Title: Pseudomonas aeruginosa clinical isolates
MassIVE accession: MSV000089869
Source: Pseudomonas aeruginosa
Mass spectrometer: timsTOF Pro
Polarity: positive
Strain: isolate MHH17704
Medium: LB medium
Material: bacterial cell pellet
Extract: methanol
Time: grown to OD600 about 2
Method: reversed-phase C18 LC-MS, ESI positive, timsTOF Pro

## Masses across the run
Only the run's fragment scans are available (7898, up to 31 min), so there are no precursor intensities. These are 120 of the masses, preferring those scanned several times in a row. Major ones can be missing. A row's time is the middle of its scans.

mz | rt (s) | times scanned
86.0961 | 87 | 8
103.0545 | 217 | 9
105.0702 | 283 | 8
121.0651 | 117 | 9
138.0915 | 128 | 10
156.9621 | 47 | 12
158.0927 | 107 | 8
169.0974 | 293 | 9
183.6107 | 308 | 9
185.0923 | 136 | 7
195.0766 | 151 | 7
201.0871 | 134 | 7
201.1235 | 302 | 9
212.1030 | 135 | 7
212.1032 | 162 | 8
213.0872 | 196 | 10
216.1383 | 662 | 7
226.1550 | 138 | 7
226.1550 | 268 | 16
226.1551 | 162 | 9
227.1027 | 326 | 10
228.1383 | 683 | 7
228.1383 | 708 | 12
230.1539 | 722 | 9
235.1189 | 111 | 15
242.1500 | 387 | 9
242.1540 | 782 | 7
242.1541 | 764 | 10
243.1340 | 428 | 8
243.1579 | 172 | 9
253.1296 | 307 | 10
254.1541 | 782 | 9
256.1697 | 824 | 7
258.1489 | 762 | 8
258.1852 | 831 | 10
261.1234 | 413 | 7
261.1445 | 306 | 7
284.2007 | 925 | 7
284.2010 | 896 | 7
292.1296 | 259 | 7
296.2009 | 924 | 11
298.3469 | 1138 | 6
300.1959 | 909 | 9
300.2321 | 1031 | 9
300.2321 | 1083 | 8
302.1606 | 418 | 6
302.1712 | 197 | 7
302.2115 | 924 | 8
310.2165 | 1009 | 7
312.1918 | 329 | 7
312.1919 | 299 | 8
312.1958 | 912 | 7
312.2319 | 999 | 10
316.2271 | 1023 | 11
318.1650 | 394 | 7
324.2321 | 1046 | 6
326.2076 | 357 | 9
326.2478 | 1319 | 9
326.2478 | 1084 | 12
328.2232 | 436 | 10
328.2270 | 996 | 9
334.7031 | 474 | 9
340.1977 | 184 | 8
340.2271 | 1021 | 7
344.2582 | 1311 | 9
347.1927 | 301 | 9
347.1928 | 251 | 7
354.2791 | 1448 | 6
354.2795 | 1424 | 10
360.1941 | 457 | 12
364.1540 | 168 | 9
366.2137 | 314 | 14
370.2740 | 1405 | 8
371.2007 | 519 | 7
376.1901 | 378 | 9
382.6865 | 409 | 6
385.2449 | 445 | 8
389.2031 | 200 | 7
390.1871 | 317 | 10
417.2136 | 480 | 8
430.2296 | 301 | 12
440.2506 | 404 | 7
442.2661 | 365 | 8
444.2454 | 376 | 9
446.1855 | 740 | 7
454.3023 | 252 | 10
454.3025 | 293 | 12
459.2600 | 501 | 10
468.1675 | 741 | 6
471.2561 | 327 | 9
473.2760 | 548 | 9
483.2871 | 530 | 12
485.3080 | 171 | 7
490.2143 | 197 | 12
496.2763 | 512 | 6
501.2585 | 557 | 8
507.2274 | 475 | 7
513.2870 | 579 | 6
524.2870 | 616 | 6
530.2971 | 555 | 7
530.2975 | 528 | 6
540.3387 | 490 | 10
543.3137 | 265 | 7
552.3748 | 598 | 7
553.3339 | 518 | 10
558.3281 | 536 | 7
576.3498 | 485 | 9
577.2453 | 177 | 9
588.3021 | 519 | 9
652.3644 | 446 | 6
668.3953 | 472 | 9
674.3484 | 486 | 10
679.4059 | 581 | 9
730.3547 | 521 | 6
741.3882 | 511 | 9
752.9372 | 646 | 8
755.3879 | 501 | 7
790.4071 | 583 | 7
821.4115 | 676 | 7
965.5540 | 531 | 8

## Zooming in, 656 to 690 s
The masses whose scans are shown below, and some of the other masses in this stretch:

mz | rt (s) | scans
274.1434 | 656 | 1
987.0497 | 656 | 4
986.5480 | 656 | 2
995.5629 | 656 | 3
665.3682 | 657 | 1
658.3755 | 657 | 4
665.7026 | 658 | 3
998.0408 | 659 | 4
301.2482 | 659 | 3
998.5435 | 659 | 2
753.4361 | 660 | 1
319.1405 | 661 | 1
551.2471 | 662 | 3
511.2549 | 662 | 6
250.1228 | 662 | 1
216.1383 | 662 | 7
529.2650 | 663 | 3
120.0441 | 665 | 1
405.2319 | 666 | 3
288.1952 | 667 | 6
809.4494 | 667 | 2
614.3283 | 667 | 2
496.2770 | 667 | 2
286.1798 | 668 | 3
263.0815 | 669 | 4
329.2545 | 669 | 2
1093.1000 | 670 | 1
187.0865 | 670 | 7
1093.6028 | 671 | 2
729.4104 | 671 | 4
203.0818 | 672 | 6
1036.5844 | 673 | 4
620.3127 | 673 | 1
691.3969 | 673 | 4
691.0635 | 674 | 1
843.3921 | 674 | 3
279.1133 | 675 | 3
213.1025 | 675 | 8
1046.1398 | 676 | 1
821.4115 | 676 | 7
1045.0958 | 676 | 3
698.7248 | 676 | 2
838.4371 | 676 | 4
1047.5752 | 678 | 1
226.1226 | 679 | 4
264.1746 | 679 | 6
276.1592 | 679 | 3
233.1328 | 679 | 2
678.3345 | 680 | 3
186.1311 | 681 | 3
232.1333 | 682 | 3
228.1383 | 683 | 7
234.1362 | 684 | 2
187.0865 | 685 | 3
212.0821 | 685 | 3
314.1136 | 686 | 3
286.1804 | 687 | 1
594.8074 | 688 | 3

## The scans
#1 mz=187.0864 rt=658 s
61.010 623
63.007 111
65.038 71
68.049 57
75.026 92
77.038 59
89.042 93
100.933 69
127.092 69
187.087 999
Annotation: Ion formula probably C11H11N2O+. A better scan would help confirm this.

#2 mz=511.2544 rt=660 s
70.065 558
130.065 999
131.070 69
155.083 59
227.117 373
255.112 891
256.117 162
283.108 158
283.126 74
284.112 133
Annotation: Likely formula C27H34N4O6 ([M+H]+, ion C27H35N4O6+). (p = 0.89).
Annotated peaks:
- 284.112 = C11H16N4O5+•
- 283.108 = C16H15N2O3+
- 255.112 = C15H15N2O2+
- 227.117 = C14H15N2O+
- 130.065 = C9H8N+
- 70.065 = C4H8N+

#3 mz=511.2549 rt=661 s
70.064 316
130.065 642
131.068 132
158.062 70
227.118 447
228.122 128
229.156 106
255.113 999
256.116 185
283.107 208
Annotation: Likely formula C27H34N4O6 ([M+H]+, ion C27H35N4O6+). (p = 0.93).
Annotated peaks:
- 283.107 = C16H15N2O3+
- 255.113 = C15H15N2O2+
- 229.156 = C11H21N2O3+
- 227.118 = C14H15N2O+
- 130.065 = C9H8N+
- 70.064 = C4H8N+

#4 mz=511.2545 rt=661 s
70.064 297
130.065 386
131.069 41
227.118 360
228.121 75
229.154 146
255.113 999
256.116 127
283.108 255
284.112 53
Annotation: Likely formula C27H34N4O6 ([M+H]+, ion C27H35N4O6+). (p = 0.96).
Annotated peaks:
- 283.108 = C16H15N2O3+
- 255.113 = C15H15N2O2+
- 229.154 = C11H21N2O3+
- 227.118 = C14H15N2O+
- 130.065 = C9H8N+
- 70.064 = C4H8N+

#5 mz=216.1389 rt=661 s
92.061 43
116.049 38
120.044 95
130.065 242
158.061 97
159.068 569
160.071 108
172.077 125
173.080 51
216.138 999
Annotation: Likely formula C14H17NO ([M+H]+, ion C14H18NO+). (p = 0.97).
Annotated peaks:
- 216.138 = C14H18NO+ precursor
- 172.077 = C11H10NO+ (loss of C3H8)
- 159.068 = C10H9NO+•
- 158.061 = C10H8NO+ (loss of C4H10)
- 130.065 = C9H8N+ (loss of C5H10O)
- 120.044 = C7H6NO+ (loss of C7H12)
- 116.049 = C8H6N+

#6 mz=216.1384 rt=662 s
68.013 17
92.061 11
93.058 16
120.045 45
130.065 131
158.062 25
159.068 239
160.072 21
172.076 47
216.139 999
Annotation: Likely formula C14H17NO ([M+H]+, ion C14H18NO+). (p = 0.99).
Annotated peaks:
- 216.139 = C14H18NO+ precursor
- 172.076 = C11H10NO+ (loss of C3H8)
- 159.068 = C10H9NO+•
- 130.065 = C9H8N+ (loss of C5H10O)
- 120.045 = C7H6NO+ (loss of C7H12)
- 68.013 = C3H2NO+

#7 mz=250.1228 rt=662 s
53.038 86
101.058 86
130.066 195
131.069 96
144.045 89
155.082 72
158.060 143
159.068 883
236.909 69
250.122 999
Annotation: Likely formula C17H15NO ([M+H]+, ion C17H16NO+). (p = 0.72).
Annotated peaks:
- 250.122 = C17H16NO+ precursor
- 159.068 = C10H9NO+•
- 158.060 = C10H8NO+ (loss of C7H8)
- 144.045 = C9H6NO+
- 53.038 = C4H5+

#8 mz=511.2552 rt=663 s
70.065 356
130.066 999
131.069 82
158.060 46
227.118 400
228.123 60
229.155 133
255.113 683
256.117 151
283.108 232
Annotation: Likely formula C27H34N4O6 ([M+H]+, ion C27H35N4O6+). (p = 0.94).
Annotated peaks:
- 283.108 = C16H15N2O3+
- 255.113 = C15H15N2O2+
- 229.155 = C11H21N2O3+
- 227.118 = C14H15N2O+
- 158.060 = C10H8NO+
- 130.066 = C9H8N+
- 70.065 = C4H8N+

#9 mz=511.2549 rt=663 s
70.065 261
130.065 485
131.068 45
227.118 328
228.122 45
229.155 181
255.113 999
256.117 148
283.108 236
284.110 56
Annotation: Likely formula C27H34N4O6 ([M+H]+, ion C27H35N4O6+). (p = 0.96).
Annotated peaks:
- 283.108 = C16H15N2O3+
- 255.113 = C15H15N2O2+
- 229.155 = C11H21N2O3+
- 227.118 = C14H15N2O+
- 130.065 = C9H8N+
- 70.065 = C4H8N+

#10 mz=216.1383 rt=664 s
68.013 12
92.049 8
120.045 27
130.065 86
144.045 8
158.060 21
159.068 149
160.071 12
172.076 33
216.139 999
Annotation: Likely formula C14H17NO ([M+H]+, ion C14H18NO+). (p = 0.99).
Annotated peaks:
- 216.139 = C14H18NO+ precursor
- 172.076 = C11H10NO+ (loss of C3H8)
- 159.068 = C10H9NO+•
- 158.060 = C10H8NO+ (loss of C4H10)
- 144.045 = C9H6NO+ (loss of C5H12)
- 130.065 = C9H8N+ (loss of C5H10O)
- 120.045 = C7H6NO+ (loss of C7H12)
- 92.049 = C6H6N+
- 68.013 = C3H2NO+

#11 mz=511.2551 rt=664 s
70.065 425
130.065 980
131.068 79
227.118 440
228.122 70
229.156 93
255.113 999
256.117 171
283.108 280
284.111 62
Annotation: Likely formula C27H34N4O6 ([M+H]+, ion C27H35N4O6+). (p = 0.94).
Annotated peaks:
- 283.108 = C16H15N2O3+
- 255.113 = C15H15N2O2+
- 227.118 = C14H15N2O+
- 130.065 = C9H8N+
- 70.065 = C4H8N+

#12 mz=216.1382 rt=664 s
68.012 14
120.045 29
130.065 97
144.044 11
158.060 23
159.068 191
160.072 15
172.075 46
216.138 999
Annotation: Likely formula C14H17NO ([M+H]+, ion C14H18NO+). (p = 0.99).
Annotated peaks:
- 216.138 = C14H18NO+ precursor
- 172.075 = C11H10NO+ (loss of C3H8)
- 159.068 = C10H9NO+•
- 158.060 = C10H8NO+ (loss of C4H10)
- 144.044 = C9H6NO+ (loss of C5H12)
- 130.065 = C9H8N+ (loss of C5H10O)
- 120.045 = C7H6NO+ (loss of C7H12)
- 68.012 = C3H2NO+

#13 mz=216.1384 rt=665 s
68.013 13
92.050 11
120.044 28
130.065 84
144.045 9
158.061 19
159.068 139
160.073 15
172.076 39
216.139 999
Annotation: Likely formula C14H17NO ([M+H]+, ion C14H18NO+). (p = 0.99).
Annotated peaks:
- 216.139 = C14H18NO+ precursor
- 172.076 = C11H10NO+ (loss of C3H8)
- 159.068 = C10H9NO+•
- 158.061 = C10H8NO+ (loss of C4H10)
- 144.045 = C9H6NO+ (loss of C5H12)
- 130.065 = C9H8N+ (loss of C5H10O)
- 120.044 = C7H6NO+ (loss of C7H12)
- 92.050 = C6H6N+
- 68.013 = C3H2NO+

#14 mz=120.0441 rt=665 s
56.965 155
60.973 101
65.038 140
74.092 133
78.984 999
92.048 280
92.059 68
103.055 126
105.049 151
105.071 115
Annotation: Composition C7H6NO+; not identified further. May be an in-source fragment. Much of the strong signal is not assigned to this ion.

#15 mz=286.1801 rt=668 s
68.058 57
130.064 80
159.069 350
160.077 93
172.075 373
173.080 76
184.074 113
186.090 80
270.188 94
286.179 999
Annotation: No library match. No formula scored well.

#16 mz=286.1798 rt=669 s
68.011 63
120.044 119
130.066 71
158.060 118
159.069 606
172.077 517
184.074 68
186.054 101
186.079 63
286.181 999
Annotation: Likely formula C18H23NO2 ([M+H]+, ion C18H24NO2+). (p = 0.97).
Annotated peaks:
- 286.181 = C18H24NO2+ precursor
- 172.077 = C11H10NO+
- 159.069 = C10H9NO+•
- 158.060 = C10H8NO+
- 120.044 = C7H6NO+
Candidates for C18H23NO2 [M+H]+, with the chance of each:
- CC(=O)CCCCCCCc1cc(=O)c2ccccc2[nH]1 0.12
- other 0.88

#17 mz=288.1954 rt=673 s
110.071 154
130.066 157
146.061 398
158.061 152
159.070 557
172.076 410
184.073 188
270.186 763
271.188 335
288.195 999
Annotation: Composition C18H26NO2+; not identified further.

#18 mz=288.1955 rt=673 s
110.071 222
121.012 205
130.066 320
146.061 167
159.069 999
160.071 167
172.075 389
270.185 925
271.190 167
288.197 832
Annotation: Composition C18H26NO2+; not identified further. (p = 1.00). Likely class: Quinolines and derivatives.
Annotated peaks:
- 288.197 = C18H26NO2+ precursor
- 270.185 = C18H24NO+ (loss of H2O)
- 172.075 = C11H10NO+
- 159.069 = C10H9NO+•
- 146.061 = C9H8NO+
- 130.066 = C9H8N+

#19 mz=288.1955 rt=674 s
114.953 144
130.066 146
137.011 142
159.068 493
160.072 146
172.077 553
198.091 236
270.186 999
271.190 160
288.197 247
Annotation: Composition C18H26NO2+; not identified further. (p = 0.99).
Annotated peaks:
- 288.197 = C18H26NO2+ precursor
- 270.186 = C18H24NO+ (loss of H2O)
- 172.077 = C11H10NO+
- 159.068 = C10H9NO+•

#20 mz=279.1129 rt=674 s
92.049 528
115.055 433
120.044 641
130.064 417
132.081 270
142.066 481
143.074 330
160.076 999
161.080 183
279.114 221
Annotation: Likely formula C17H14N2O2 ([M+H]+, ion C17H15N2O2+). (p = 0.92).
Annotated peaks:
- 279.114 = C17H15N2O2+ precursor
- 160.076 = C10H10NO+
- 143.074 = C10H9N+•
- 142.066 = C10H8N+
- 132.081 = C9H10N+
- 120.044 = C7H6NO+
- 115.055 = C9H7+
- 92.049 = C6H6N+

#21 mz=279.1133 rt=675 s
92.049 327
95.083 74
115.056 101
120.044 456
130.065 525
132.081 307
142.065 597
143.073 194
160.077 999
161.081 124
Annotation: Likely formula C17H14N2O2 ([M+H]+, ion C17H15N2O2+). (p = 0.93).
Annotated peaks:
- 160.077 = C10H10NO+
- 143.073 = C10H9N+•
- 142.065 = C10H8N+
- 132.081 = C9H10N+
- 130.065 = C9H8N+
- 120.044 = C7H6NO+
- 92.049 = C6H6N+

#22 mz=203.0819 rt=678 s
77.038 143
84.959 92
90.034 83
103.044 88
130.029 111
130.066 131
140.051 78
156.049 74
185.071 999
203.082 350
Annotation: Likely formula C11H10N2O2 ([M+H]+, ion C11H11N2O2+). (p = 0.95).
Annotated peaks:
- 203.082 = C11H11N2O2+ precursor
- 185.071 = C11H9N2O+ (loss of H2O)
- 130.066 = C9H8N+ (loss of C2H3NO2)
- 90.034 = C6H4N+
- 77.038 = C6H5+
Candidates for C11H10N2O2 [M+H]+, with the chance of each:
- Vasicinone, O=c1c2ccccc2nc2n1CCC2O 0.25
- other 0.75

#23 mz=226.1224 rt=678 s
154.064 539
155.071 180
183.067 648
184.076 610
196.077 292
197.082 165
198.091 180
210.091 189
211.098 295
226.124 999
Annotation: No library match. No formula scored well. Mass differences fit C2H4 to 198.091, C3H6 to 184.076. Low-mass fragments fit 155.071 C8H11O3+.

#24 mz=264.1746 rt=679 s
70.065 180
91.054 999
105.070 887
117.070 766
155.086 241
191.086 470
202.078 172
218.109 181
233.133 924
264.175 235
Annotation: Putatively Nortriptyline (C19H21N, [M+H]+): N(C)CCC=C1c2ccccc2CCc2ccccc21.
Annotated peaks:
- 264.175 = C19H22N+ precursor
- 233.133 = C18H17+ (loss of CH5N)
- 218.109 = C17H14+•
- 191.086 = C15H11+ (loss of C4H11N)
- 155.086 = C12H11+
- 117.070 = C9H9+
- 105.070 = C8H9+
- 91.054 = C7H7+ benzyl/tropylium
- 70.065 = C4H8N+

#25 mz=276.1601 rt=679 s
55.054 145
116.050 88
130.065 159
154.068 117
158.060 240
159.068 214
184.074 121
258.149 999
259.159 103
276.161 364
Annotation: Ion formula probably C16H22NO3+. (p = 0.60).
Annotated peaks:
- 276.161 = C16H22NO3+ precursor
- 258.149 = C16H20NO2+ (loss of H2O)
- 159.068 = C10H9NO+•
- 158.060 = C10H8NO+
- 130.065 = C9H8N+
- 116.050 = C8H6N+
- 55.054 = C4H7+

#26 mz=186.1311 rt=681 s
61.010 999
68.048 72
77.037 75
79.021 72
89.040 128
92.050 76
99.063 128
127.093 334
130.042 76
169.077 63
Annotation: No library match. No formula scored well.

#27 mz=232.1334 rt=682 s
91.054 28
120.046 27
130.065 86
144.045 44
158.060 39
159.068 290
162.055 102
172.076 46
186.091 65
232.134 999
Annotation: Likely formula C14H17NO2 ([M+H]+, ion C14H18NO2+). (p = 0.98).
Annotated peaks:
- 232.134 = C14H18NO2+ precursor
- 186.091 = C12H12NO+ (loss of C2H6O)
- 172.076 = C11H10NO+ (loss of C3H8O)
- 162.055 = C9H8NO2+ (loss of C5H10)
- 159.068 = C10H9NO+•
- 158.060 = C10H8NO+ (loss of C4H10O)
- 144.045 = C9H6NO+ (loss of C5H12O)
- 130.065 = C9H8N+
- 91.054 = C7H7+
Candidates for C14H17NO2 [M+H]+, with the chance of each:
- 1-hydroxy-2-pentylquinolin-4-one, CCCCCc1cc(=O)c2ccccc2n1O 0.33
- other 0.67

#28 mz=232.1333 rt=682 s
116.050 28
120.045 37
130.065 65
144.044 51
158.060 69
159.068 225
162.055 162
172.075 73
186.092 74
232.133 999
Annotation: Likely formula C14H17NO2 ([M+H]+, ion C14H18NO2+). (p = 0.99). Likely class: Quinolines and derivatives.
Annotated peaks:
- 232.133 = C14H18NO2+ precursor
- 186.092 = C12H12NO+ (loss of C2H6O)
- 172.075 = C11H10NO+ (loss of C3H8O)
- 162.055 = C9H8NO2+ (loss of C5H10)
- 159.068 = C10H9NO+•
- 158.060 = C10H8NO+ (loss of C4H10O)
- 144.044 = C9H6NO+ (loss of C5H12O)
- 130.065 = C9H8N+
- 120.045 = C7H6NO+
- 116.050 = C8H6N+
Candidates for C14H17NO2 [M+H]+, with the chance of each:
- 1-hydroxy-2-pentylquinolin-4-one, CCCCCc1cc(=O)c2ccccc2n1O 0.33
- other 0.67

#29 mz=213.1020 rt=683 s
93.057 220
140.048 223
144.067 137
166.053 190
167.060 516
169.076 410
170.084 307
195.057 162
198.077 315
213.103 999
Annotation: Likely formula C13H12N2O ([M+H]+, ion C13H13N2O+). (p = 0.79).
Annotated peaks:
- 213.103 = C13H13N2O+ precursor
- 170.084 = C11H10N2+•
- 169.076 = C11H9N2+ (loss of C2H4O)
- 167.060 = C11H7N2+ (loss of C2H6O)
- 166.053 = C11H6N2+•
- 93.057 = C6H7N+•
Candidates for C13H12N2O [M+H]+, with the chance of each:
- Harmine, COc1ccc2c(c1)[nH]c1c(C)nccc12 0.20
- 6-Methoxyharman, COc1ccc2[nH]c3c(C)nccc3c2c1 0.20
- 7-methoxy-1-methyl-2H-pyrido[3,4-b]indole, COc1ccc2c3cc[nH]c(C)c-3nc2c1 0.08
- other 0.52

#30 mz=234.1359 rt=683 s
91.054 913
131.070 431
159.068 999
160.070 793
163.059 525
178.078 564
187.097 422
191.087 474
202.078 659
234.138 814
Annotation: Ion formula probably C18H17+. The selected precursor is its M+1 isotope peak.

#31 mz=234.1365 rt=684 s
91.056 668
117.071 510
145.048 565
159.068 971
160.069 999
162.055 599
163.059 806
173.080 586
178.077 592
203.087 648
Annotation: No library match. No formula scored well.

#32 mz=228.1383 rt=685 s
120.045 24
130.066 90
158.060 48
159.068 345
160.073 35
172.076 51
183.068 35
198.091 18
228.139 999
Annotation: Composition C15H18NO+; not identified further. (p = 1.00).
Annotated peaks:
- 228.139 = C15H18NO+ precursor
- 198.091 = C13H12NO+ (loss of C2H6)
- 172.076 = C11H10NO+ (loss of C4H8)
- 159.068 = C10H9NO+•
- 158.060 = C10H8NO+ (loss of C5H10)
- 130.066 = C9H8N+ (loss of C6H10O)
- 120.045 = C7H6NO+

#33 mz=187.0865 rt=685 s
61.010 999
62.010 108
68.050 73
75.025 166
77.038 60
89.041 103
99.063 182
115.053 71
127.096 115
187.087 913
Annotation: Ion formula probably C11H11N2O+. Much of the strong signal is not assigned to this ion.

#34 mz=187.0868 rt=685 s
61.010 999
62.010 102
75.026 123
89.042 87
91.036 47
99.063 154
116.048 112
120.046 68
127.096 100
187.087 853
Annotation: Ion formula probably C11H11N2O+. Much of the strong signal is not assigned to this ion.

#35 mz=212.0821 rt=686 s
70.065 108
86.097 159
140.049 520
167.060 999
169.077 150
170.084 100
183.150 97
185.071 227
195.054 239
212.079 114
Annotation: Likely formula C12H9N3O ([M+H]+, ion C12H10N3O+). (p = 0.98).
Annotated peaks:
- 185.071 = C11H9N2O+ (loss of HCN)
- 170.084 = C11H10N2+•
- 169.077 = C11H9N2+ (loss of HNCO)
- 167.060 = C11H7N2+ (loss of CH3NO)
- 140.049 = C10H6N+ (loss of C2H4N2O)

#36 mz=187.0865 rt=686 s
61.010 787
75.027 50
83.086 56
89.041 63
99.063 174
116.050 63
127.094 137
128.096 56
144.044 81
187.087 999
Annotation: Ion formula probably C11H11N2O+. Much of the strong signal is not assigned to this ion.

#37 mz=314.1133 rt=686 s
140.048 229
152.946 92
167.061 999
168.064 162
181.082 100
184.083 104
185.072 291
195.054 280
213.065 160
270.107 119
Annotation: Likely formula C16H15N3O4 ([M+H]+, ion C16H16N3O4+). A better scan would help confirm this. (p = 0.78).
Annotated peaks:
- 195.054 = C9H9NO4+•
- 185.072 = C11H9N2O+
- 167.061 = C11H7N2+
Candidates for C16H15N3O4 [M+H]+, with the chance of each:
- CC(O)C(NC(=O)c1cc2c(cn1)[nH]c1ccccc12)C(=O)O 0.13
- other 0.87

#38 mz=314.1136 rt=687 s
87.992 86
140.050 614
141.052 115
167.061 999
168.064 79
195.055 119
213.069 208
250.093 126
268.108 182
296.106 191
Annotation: Likely formula C16H15N3O4 ([M+H]+, ion C16H16N3O4+). A better scan would help confirm this. (p = 0.78).
Annotated peaks:
- 268.108 = C15H14N3O2+ (loss of CH2O2)
- 195.055 = C12H7N2O+
- 167.061 = C11H7N2+
- 140.050 = C10H6N+
Candidates for C16H15N3O4 [M+H]+, with the chance of each:
- CC(O)C(NC(=O)c1cc2c(cn1)[nH]c1ccccc12)C(=O)O 0.13
- other 0.87

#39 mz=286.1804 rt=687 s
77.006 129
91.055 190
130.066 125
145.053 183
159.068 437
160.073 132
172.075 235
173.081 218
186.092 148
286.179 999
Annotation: Likely formula C18H23NO2 ([M+H]+, ion C18H24NO2+).

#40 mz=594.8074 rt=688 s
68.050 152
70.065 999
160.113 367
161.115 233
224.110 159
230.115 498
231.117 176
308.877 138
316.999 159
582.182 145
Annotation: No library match. No formula scored well. Low-mass fragments fit 160.113 C11H14N+, 70.065 C4H8N+. Possible markers: 70.065 (proline immonium).

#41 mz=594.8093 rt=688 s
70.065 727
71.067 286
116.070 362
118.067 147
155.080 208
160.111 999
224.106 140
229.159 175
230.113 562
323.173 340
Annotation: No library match. No formula scored well. Low-mass fragments fit 116.070 C5H10NO2+, 70.065 C4H8N+. Possible markers: 70.065 (proline immonium).

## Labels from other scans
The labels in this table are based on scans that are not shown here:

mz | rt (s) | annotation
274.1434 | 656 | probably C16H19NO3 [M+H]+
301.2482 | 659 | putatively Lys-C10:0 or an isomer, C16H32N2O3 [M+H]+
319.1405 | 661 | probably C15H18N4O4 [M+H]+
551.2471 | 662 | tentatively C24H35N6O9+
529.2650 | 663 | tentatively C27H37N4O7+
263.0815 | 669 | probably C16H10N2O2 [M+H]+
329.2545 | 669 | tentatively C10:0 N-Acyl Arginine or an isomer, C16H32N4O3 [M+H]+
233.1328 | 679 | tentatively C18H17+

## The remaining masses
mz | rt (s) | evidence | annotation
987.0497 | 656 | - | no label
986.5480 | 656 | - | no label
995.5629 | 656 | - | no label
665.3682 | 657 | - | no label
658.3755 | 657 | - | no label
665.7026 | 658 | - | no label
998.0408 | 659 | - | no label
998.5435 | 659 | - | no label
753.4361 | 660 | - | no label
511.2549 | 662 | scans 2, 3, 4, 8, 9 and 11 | probably C27H34N4O6 [M+H]+
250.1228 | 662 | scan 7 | probably C17H15NO [M+H]+
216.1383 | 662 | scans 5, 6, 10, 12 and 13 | probably C14H17NO [M+H]+
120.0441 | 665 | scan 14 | probably C7H6NO+ (the spectrum may be mixed)
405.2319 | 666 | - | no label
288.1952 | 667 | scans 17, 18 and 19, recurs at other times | probably C18H26NO2+ (perhaps background, or a peak's tail)
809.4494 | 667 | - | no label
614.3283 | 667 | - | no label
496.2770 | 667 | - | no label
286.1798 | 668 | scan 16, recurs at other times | probably C18H23NO2 [M+H]+ (perhaps background, or a peak's tail)
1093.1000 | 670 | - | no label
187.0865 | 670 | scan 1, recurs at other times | tentatively C11H11N2O+ (perhaps background, or a peak's tail)
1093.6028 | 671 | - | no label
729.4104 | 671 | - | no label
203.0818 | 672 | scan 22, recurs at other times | probably C11H10N2O2 [M+H]+ (perhaps background, or a peak's tail)
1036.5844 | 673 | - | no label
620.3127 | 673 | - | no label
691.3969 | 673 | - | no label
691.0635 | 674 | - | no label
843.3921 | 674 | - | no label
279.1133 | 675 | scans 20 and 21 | probably C17H14N2O2 [M+H]+
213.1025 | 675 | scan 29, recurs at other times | probably C13H12N2O [M+H]+ (perhaps background, or a peak's tail)
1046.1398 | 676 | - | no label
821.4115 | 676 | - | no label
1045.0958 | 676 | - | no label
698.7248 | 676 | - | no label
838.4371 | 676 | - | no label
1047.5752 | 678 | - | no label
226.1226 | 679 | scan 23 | no label
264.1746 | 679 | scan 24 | putatively Nortriptyline, C19H21N [M+H]+
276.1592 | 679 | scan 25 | tentatively C16H22NO3+
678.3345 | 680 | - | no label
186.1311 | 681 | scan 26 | no label
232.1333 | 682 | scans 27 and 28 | probably C14H17NO2 [M+H]+
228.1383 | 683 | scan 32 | C15H18NO+
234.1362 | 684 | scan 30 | perhaps an isotope peak of C18H17+
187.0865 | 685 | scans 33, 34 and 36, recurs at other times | tentatively C11H11N2O+ (the spectrum may be mixed) (perhaps background, or a peak's tail)
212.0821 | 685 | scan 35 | probably C12H9N3O [M+H]+
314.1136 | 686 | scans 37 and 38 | probably C16H15N3O4 [M+H]+
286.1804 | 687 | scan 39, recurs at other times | probably C18H23NO2 [M+H]+ (perhaps background, or a peak's tail)
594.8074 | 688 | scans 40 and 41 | no label